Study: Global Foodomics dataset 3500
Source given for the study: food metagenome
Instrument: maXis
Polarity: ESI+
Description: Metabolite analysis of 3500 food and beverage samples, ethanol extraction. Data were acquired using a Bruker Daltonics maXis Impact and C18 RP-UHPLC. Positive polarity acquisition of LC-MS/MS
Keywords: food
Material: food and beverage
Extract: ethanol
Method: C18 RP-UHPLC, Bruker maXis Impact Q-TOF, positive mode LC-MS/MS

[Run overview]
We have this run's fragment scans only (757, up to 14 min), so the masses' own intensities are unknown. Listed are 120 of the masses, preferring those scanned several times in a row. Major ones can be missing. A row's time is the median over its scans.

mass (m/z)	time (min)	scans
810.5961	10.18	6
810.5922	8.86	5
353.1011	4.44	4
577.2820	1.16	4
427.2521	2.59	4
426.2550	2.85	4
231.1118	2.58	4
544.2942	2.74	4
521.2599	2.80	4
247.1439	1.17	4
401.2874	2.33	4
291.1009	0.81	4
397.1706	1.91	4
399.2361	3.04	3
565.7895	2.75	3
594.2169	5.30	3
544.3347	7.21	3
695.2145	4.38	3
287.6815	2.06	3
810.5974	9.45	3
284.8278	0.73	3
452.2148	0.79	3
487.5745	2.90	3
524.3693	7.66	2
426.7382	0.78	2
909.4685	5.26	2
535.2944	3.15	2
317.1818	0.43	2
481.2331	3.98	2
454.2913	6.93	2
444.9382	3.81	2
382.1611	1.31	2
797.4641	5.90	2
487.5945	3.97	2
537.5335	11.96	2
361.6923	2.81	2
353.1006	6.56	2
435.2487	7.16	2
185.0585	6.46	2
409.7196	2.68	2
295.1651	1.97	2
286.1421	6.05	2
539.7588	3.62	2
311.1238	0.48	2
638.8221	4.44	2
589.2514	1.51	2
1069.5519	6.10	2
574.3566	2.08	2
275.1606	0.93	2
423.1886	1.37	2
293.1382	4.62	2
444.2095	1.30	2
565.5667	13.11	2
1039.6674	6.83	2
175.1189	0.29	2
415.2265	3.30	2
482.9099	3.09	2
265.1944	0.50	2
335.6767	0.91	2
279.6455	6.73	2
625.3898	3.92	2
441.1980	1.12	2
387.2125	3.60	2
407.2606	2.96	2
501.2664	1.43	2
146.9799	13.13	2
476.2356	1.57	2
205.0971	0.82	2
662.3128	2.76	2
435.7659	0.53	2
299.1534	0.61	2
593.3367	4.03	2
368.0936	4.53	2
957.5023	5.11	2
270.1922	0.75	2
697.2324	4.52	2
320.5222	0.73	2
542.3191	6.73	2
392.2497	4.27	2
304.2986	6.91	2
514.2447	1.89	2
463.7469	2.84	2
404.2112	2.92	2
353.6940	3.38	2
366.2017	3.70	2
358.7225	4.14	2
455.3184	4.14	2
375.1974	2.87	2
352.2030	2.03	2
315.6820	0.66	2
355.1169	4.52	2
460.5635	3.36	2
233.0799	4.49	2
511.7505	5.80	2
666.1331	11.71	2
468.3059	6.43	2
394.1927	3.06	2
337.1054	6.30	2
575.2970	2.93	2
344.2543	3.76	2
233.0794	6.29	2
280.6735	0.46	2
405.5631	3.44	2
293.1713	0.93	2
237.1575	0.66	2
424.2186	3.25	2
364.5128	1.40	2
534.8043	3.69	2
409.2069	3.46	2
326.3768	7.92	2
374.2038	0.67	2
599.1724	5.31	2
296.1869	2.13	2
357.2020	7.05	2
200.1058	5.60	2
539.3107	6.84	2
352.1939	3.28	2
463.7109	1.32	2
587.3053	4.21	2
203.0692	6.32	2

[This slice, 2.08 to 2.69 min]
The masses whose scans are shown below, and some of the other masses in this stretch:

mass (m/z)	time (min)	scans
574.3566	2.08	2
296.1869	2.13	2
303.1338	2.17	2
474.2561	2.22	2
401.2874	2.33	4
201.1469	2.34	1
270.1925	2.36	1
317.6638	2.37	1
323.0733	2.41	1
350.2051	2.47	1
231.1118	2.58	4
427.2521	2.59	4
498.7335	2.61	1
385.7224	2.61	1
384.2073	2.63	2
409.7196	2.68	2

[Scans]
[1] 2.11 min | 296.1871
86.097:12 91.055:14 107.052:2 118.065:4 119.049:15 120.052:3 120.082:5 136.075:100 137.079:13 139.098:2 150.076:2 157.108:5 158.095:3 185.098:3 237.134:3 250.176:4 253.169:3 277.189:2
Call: Small ions: 86.097 C5H12N+. Ranked ion formulas (unconfirmed): C16H26NO4+, score 0.22; C13H30NO4S+, score 0.19.

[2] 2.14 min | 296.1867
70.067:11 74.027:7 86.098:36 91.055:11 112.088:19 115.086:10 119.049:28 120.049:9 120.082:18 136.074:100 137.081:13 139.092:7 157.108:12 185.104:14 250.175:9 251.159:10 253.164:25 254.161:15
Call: Small ions: 115.086 C5H11N2O+, 86.098 C5H12N+, 70.067 C4H8N+. Ranked ion formulas (unconfirmed): C16H26NO4+, score 0.26.

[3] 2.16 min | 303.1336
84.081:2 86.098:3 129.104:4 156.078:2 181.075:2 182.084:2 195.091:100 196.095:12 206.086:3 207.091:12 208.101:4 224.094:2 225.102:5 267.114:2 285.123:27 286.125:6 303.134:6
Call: [M+H]+ of C16H18N2O4; best candidate, uncertain: Aspergillspin B, OCC(O)C(O)CC(O)c1nccc2c1[nH]c1ccccc12. (p = 0.62).
Peaks:
  m/z 195.091 C13H11N2+
  m/z 207.091 C14H11N2+
  m/z 225.102 C14H13N2O+ loss of C2H6O3
  m/z 285.123 C16H17N2O3+ loss of H2O
  m/z 303.134 precursor
Chance of each structure for C16H18N2O4 [M+H]+:
  Aspergillspin B, OCC(O)C(O)CC(O)c1nccc2c1[nH]c1ccccc12 (0.62)
  not listed (0.38)

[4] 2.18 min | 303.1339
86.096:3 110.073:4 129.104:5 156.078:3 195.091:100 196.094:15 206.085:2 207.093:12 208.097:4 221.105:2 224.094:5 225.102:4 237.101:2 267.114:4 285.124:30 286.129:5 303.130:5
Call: [M+H]+ of C16H18N2O4; best candidate, uncertain: Aspergillspin B, OCC(O)C(O)CC(O)c1nccc2c1[nH]c1ccccc12. (p = 0.62).
Peaks:
  m/z 195.091 C13H11N2+
  m/z 207.093 C14H11N2+
  m/z 267.114 C16H15N2O2+ loss of 2 H2O
  m/z 285.124 C16H17N2O3+ loss of H2O
  m/z 303.130 precursor
Chance of each structure for C16H18N2O4 [M+H]+:
  Aspergillspin B, OCC(O)C(O)CC(O)c1nccc2c1[nH]c1ccccc12 (0.62)
  not listed (0.38)

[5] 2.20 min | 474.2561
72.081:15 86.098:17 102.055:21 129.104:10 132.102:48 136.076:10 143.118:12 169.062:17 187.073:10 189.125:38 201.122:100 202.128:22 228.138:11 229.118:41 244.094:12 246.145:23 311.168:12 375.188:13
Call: Ion C20H36N5O8+, likely [M+H]+ of C20H35N5O8; structure open. This scan alone may not settle the call. (p = 0.88).
Peaks:
  m/z 72.081 C4H10N+
  m/z 102.055 C4H8NO2+
  m/z 132.102 C6H14NO2+
  m/z 136.076 C8H10NO+
  m/z 143.118 C7H15N2O+
  m/z 169.062 C7H9N2O3+
  m/z 187.073 C7H11N2O4+
  m/z 189.125 C8H17N2O3+
  m/z 201.122 C9H17N2O3+
  m/z 228.138 C15H18NO+
  m/z 229.118 C10H17N2O4+
  m/z 246.145 C10H20N3O4+
  m/z 375.188 C15H27N4O7+ loss of C5H9NO
Chance of each structure for C20H35N5O8 [M+H]+:
  CC(C)CC(NC(=O)C(CCC(=O)O)NC(=O)C(CC(N)=O)NC(=O)C(N)C(C)C)C(=O)O (in silico) (0.09)
  CCC(C)C(NC(=O)C(CCC(=O)O)NC(=O)C(CC(N)=O)NC(=O)C(N)C(C)C)C(=O)O (in silico) (0.03)
  not listed (0.88)

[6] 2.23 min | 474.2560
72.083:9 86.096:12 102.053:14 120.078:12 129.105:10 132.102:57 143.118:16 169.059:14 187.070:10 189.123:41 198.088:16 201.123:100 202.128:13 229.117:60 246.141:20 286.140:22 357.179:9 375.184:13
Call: Ion formula C20H36N5O8+; adduct and structure open. This scan alone may not settle the call. (p = 0.96).
Peaks:
  m/z 86.096 C5H12N+
  m/z 132.102 C6H14NO2+
  m/z 143.118 C7H15N2O+
  m/z 187.070 C7H11N2O4+
  m/z 189.123 C8H17N2O3+
  m/z 198.088 C8H12N3O3+
  m/z 201.123 C9H17N2O3+
  m/z 229.117 C10H17N2O4+
  m/z 375.184 C15H27N4O7+ loss of C5H9NO

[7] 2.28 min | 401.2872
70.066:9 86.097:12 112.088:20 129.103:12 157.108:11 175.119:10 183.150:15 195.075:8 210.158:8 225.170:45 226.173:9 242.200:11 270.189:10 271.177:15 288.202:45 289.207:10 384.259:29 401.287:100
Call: [M+H]+ of C18H36N6O4; a weak lead is Arg-Ile-Ile, CCC(C)C(NC(=O)C(NC(=O)C(N)CCCN=C(N)N)C(C)CC)C(=O)O or something close to it. (p = 0.52).
Peaks:
  m/z 70.066 C4H8N+
  m/z 86.097 C5H12N+
  m/z 157.108 C6H13N4O+
  m/z 175.119 C6H15N4O2+
  m/z 183.150 C10H19N2O+
  m/z 225.170 C11H21N4O+
  m/z 242.200 C11H24N5O+
  m/z 270.189 C12H24N5O2+
  m/z 288.202 C12H26N5O3+
  m/z 384.259 C18H34N5O4+ loss of NH3
  m/z 401.287 precursor
Chance of each structure for C18H36N6O4 [M+H]+:
  Arg-Ile-Ile, CCC(C)C(NC(=O)C(NC(=O)C(N)CCCN=C(N)N)C(C)CC)C(=O)O (0.11)
  not listed (0.89)

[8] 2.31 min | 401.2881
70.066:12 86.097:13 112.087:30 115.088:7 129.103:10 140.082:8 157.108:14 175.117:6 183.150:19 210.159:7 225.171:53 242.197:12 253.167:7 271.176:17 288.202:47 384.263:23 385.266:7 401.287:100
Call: [M+H]+ of C18H36N6O4; a weak lead is Arg-Ile-Ile, CCC(C)C(NC(=O)C(NC(=O)C(N)CCCN=C(N)N)C(C)CC)C(=O)O or something close to it. (p = 0.52).
Peaks:
  m/z 70.066 C4H8N+
  m/z 86.097 C5H12N+
  m/z 112.087 C5H10N3+
  m/z 115.088 C5H11N2O+
  m/z 140.082 C6H10N3O+
  m/z 157.108 C6H13N4O+
  m/z 175.117 C6H15N4O2+
  m/z 183.150 C10H19N2O+
  m/z 210.159 C11H20N3O+
  m/z 225.171 C11H21N4O+
  m/z 242.197 C11H24N5O+
  m/z 271.176 C12H23N4O3+
  m/z 288.202 C12H26N5O3+
  m/z 384.263 C18H34N5O4+ loss of NH3
  m/z 401.287 precursor
Chance of each structure for C18H36N6O4 [M+H]+:
  Arg-Ile-Ile, CCC(C)C(NC(=O)C(NC(=O)C(N)CCCN=C(N)N)C(C)CC)C(=O)O (0.11)
  not listed (0.89)

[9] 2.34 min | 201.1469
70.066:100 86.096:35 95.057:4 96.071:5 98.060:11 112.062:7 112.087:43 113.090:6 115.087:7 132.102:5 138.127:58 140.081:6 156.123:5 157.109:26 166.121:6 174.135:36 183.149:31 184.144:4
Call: Neutral losses: HCN to 174.135.

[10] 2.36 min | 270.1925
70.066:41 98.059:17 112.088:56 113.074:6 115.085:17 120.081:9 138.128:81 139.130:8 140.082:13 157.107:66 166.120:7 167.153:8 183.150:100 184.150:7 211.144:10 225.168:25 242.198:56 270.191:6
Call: Ion formula probably C12H24N5O2+. (p = 0.83).
Peaks:
  m/z 70.066 C4H8N+
  m/z 98.059 C5H8NO+
  m/z 112.088 C5H10N3+
  m/z 115.085 C5H11N2O+
  m/z 138.128 C9H16N+
  m/z 140.082 C6H10N3O+
  m/z 157.107 C6H13N4O+
  m/z 167.153 C10H19N2+
  m/z 183.150 C10H19N2O+ loss of C2H5N3O
  m/z 211.144 C11H19N2O2+ loss of CH5N3
  m/z 225.168 C11H21N4O+ loss of CH3NO
  m/z 242.198 C11H24N5O+ loss of CO
  m/z 270.191 precursor
Chance of each structure:
  cyclo(L-Leu-Arg), CC(C)CC1NC(=O)C(CCCNC(=N)N)NC1=O as [M+H]+ (0.08)
  CCC(C)C(NC(=O)C(N)CCCN=C(N)N)C(=O)O as [M+H-H2O]+ (0.05)
  not listed (0.87)

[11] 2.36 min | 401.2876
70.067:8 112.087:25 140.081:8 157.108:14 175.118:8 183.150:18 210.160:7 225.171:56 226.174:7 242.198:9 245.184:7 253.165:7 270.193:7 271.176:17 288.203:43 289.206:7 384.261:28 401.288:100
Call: [M+H]+ of C18H36N6O4; a weak lead is Arg-Ile-Ile, CCC(C)C(NC(=O)C(NC(=O)C(N)CCCN=C(N)N)C(C)CC)C(=O)O or something close to it. (p = 0.52).
Peaks:
  m/z 112.087 C5H10N3+
  m/z 140.081 C6H10N3O+
  m/z 157.108 C6H13N4O+
  m/z 175.118 C6H15N4O2+
  m/z 183.150 C10H19N2O+
  m/z 210.160 C11H20N3O+
  m/z 225.171 C11H21N4O+
  m/z 242.198 C11H24N5O+
  m/z 245.184 C12H25N2O3+
  m/z 253.165 C12H21N4O2+
  m/z 271.176 C12H23N4O3+
  m/z 384.261 C18H34N5O4+ loss of NH3
  m/z 401.288 precursor
Chance of each structure for C18H36N6O4 [M+H]+:
  Arg-Ile-Ile, CCC(C)C(NC(=O)C(NC(=O)C(N)CCCN=C(N)N)C(C)CC)C(=O)O (0.11)
  not listed (0.89)

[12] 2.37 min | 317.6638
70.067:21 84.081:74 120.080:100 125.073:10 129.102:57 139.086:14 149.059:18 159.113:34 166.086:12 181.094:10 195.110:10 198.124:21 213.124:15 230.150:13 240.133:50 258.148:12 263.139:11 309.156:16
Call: Small ions: 84.081 C5H10N+.

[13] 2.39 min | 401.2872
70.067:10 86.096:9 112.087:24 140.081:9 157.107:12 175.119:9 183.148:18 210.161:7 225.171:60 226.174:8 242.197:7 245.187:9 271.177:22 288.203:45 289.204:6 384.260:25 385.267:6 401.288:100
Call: [M+H]+ of C18H36N6O4; a weak lead is Arg-Ile-Ile, CCC(C)C(NC(=O)C(NC(=O)C(N)CCCN=C(N)N)C(C)CC)C(=O)O or something close to it. (p = 0.52).
Peaks:
  m/z 70.067 C4H8N+
  m/z 86.096 C5H12N+
  m/z 112.087 C5H10N3+
  m/z 140.081 C6H10N3O+
  m/z 157.107 C6H13N4O+
  m/z 175.119 C6H15N4O2+
  m/z 183.148 C10H19N2O+
  m/z 210.161 C11H20N3O+
  m/z 225.171 C11H21N4O+
  m/z 242.197 C11H24N5O+
  m/z 271.177 C12H23N4O3+
  m/z 384.260 C18H34N5O4+ loss of NH3
  m/z 401.288 precursor
Chance of each structure for C18H36N6O4 [M+H]+:
  Arg-Ile-Ile, CCC(C)C(NC(=O)C(NC(=O)C(N)CCCN=C(N)N)C(C)CC)C(=O)O (0.11)
  not listed (0.89)

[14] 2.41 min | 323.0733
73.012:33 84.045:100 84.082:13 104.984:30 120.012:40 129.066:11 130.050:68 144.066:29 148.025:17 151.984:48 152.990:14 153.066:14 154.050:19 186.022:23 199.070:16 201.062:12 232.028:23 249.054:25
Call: [M+H]+ of C11H18N2O5S2; best candidate, uncertain: gamma-glutamyl-S-allylmercaptocysteine, C=CCSSCC(NC(=O)CCC(N)C(=O)O)C(=O)O. (p = 0.66).
Peaks:
  m/z 73.012 C3H5S+
  m/z 84.045 C4H6NO+
  m/z 84.082 C5H10N+
  m/z 104.984 C3H5S2+
  m/z 120.012 C3H6NO2S+
  m/z 129.066 C5H9N2O2+
  m/z 130.050 C5H8NO3+
  m/z 144.066 C6H10NO3+
  m/z 151.984 C3H6NO2S2+
  m/z 153.066 C7H9N2O2+
  m/z 154.050 C7H8NO3+
  m/z 186.022 C7H8NO3S+
  m/z 199.070 C8H11N2O4+
  m/z 249.054 C8H13N2O5S+ loss of C3H6S
Chance of each structure for C11H18N2O5S2 [M+H]+:
  gamma-glutamyl-S-allylmercaptocysteine, C=CCSSCC(NC(=O)CCC(N)C(=O)O)C(=O)O (0.66)
  not listed (0.34)

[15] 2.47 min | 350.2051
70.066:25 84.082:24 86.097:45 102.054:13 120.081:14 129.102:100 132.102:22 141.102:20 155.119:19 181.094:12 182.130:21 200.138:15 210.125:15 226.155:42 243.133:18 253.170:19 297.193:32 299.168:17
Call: Ion formula probably C16H29N3NaO4+. This ion alone may not settle the call. (p = 0.69).
Peaks:
  m/z 70.066 C4H8N+
  m/z 84.082 C5H10N+
  m/z 86.097 C5H12N+
  m/z 102.054 C4H8NO2+
  m/z 132.102 C6H14NO2+
  m/z 141.102 C7H13N2O+
  m/z 155.119 C8H15N2O+
  m/z 181.094 C7H14N2NaO2+
  m/z 182.130 C9H16N3O+

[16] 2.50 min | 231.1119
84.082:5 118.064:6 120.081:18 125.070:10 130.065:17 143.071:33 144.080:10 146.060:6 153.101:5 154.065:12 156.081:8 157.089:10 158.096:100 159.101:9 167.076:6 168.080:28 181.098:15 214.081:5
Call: Formula C13H14N2O2, ion [M+H]+. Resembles Tetrahydroharman-3-carboxylic acid (CC1NC(C(=O)O)Cc2c1[nH]c1ccccc21) but not peak for peak; possibly an isomer.
Peaks:
  m/z 118.064 C8H8N+
  m/z 130.065 C9H8N+
  m/z 144.080 C10H10N+ loss of C3H5NO2
  m/z 146.060 C9H8NO+ loss of C4H7NO
  m/z 154.065 C11H8N+ loss of C2H7NO2
  m/z 156.081 C11H10N+ loss of C2H5NO2
  m/z 158.096 C11H12N+ loss of C2H3NO2
  m/z 168.080 C12H10N+ loss of CH5NO2

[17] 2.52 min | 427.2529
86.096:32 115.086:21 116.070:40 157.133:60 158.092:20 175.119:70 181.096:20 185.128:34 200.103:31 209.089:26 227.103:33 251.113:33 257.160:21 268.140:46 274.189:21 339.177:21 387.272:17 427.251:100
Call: Small ions: 116.070 C5H10NO2+, 115.086 C5H11N2O+, 86.096 C5H12N+.

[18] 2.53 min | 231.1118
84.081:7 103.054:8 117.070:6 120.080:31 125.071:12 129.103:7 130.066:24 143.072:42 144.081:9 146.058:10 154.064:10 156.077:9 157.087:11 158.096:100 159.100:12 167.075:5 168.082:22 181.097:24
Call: C13H14N2O2, [M+H]+: Tetrahydroharman-3-carboxylic acid or an isomer (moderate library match). CC1NC(C(=O)O)Cc2c1[nH]c1ccccc21.
Peaks:
  m/z 117.070 C9H9+
  m/z 130.066 C9H8N+
  m/z 144.081 C10H10N+ loss of C3H5NO2
  m/z 146.058 C9H8NO+ loss of C4H7NO
  m/z 154.064 C11H8N+ loss of C2H7NO2
  m/z 158.096 C11H12N+ loss of C2H3NO2
  m/z 168.082 C12H10N+ loss of CH5NO2

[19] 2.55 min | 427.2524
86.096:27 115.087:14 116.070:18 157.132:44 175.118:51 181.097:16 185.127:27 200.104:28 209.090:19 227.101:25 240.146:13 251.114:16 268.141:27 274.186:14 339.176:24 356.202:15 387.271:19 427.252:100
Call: Ion formula probably C20H35N4O6+. The call may need more than this one scan. (p = 0.56).
Peaks:
  m/z 86.096 C5H12N+
  m/z 115.087 C5H11N2O+
  m/z 116.070 C5H10NO2+
  m/z 157.132 C8H17N2O+
  m/z 175.118 C6H15N4O2+
  m/z 181.097 C9H13N2O2+
  m/z 185.127 C9H17N2O2+
  m/z 227.101 C10H15N2O4+
  m/z 240.146 C9H22NO6+
  m/z 251.114 C11H15N4O3+
  m/z 339.176 C18H27O6+ loss of C2H8N4
  m/z 356.202 C18H30NO6+ loss of C2H5N3
  m/z 427.252 precursor

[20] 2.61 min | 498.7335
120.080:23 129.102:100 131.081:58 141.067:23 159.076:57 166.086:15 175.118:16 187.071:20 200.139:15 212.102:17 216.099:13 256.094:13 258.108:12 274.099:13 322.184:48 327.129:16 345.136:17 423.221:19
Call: No confident match or formula.

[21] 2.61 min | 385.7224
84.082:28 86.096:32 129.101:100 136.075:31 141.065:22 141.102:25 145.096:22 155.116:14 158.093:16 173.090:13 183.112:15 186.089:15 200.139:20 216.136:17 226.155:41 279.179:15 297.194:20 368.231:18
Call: Small ions: 86.096 C5H12N+, 84.082 C5H10N+.

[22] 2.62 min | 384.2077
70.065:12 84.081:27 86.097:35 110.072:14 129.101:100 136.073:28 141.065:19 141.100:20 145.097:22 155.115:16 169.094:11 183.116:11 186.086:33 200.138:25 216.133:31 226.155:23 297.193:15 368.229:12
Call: Small ions: 86.097 C5H12N+, 84.081 C5H10N+, 70.065 C4H8N+.

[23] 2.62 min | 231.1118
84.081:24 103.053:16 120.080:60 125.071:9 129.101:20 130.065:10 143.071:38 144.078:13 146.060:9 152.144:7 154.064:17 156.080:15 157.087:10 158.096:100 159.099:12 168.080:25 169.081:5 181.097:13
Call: Level 3: C13H14N2O2 | [M+H]+ | Tetrahydroharman-3-carboxylic acid or isomer | CC1NC(C(=O)O)Cc2c1[nH]c1ccccc21.
Peaks:
  m/z 130.065 C9H8N+
  m/z 146.060 C9H8NO+ loss of C4H7NO
  m/z 154.064 C11H8N+ loss of C2H7NO2
  m/z 156.080 C11H10N+ loss of C2H5NO2
  m/z 158.096 C11H12N+ loss of C2H3NO2
  m/z 168.080 C12H10N+ loss of CH5NO2

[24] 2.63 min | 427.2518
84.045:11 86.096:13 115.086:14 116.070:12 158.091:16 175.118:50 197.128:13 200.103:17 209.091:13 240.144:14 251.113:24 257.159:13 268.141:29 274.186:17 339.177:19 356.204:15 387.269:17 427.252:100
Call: Small ions: 116.070 C5H10NO2+, 115.086 C5H11N2O+, 86.096 C5H12N+, 84.045 C4H6NO+.

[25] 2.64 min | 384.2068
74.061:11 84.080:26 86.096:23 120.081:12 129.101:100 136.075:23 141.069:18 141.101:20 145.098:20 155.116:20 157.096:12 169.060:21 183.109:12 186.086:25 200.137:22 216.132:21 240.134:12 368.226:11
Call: Small ions: 86.096 C5H12N+, 84.080 C5H10N+, 74.061 C3H8NO+.

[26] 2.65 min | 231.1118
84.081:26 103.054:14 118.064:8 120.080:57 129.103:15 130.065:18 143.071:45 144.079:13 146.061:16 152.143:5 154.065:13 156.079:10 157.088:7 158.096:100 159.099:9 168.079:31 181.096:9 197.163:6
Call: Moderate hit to Tetrahydroharman-3-carboxylic acid, CC1NC(C(=O)O)Cc2c1[nH]c1ccccc21; C13H14N2O2 as [M+H]+. The formula is firmer than the structure.
Peaks:
  m/z 118.064 C8H8N+
  m/z 130.065 C9H8N+
  m/z 144.079 C10H10N+ loss of C3H5NO2
  m/z 146.061 C9H8NO+ loss of C4H7NO
  m/z 154.065 C11H8N+ loss of C2H7NO2
  m/z 156.079 C11H10N+ loss of C2H5NO2
  m/z 158.096 C11H12N+ loss of C2H3NO2
  m/z 168.079 C12H10N+ loss of CH5NO2

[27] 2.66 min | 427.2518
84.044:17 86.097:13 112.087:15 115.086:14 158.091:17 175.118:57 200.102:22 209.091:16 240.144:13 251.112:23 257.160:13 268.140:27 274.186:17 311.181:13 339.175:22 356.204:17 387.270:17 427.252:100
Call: Small ions: 115.086 C5H11N2O+, 86.097 C5H12N+.

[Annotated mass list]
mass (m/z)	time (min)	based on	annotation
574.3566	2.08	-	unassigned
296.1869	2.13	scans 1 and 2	unassigned
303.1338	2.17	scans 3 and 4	tentatively Aspergillspin B, C16H18N2O4 [M+H]+
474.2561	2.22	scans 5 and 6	probably C20H35N5O8 [M+H]+
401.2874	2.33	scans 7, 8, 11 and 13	tentatively Arg-Ile-Ile or an isomer, C18H36N6O4 [M+H]+
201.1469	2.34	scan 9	unassigned
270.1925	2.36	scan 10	tentatively C12H24N5O2+
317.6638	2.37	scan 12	unassigned
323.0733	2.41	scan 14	tentatively gamma-glutamyl-S-allylmercaptocysteine, C11H18N2O5S2 [M+H]+
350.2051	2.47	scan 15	tentatively C16H29N3NaO4+
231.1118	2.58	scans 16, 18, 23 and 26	tentatively Tetrahydroharman-3-carboxylic acid or an isomer, C13H14N2O2 [M+H]+
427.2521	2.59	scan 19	tentatively C20H35N4O6+
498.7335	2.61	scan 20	unassigned
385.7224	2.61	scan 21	unassigned
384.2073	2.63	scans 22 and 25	unassigned
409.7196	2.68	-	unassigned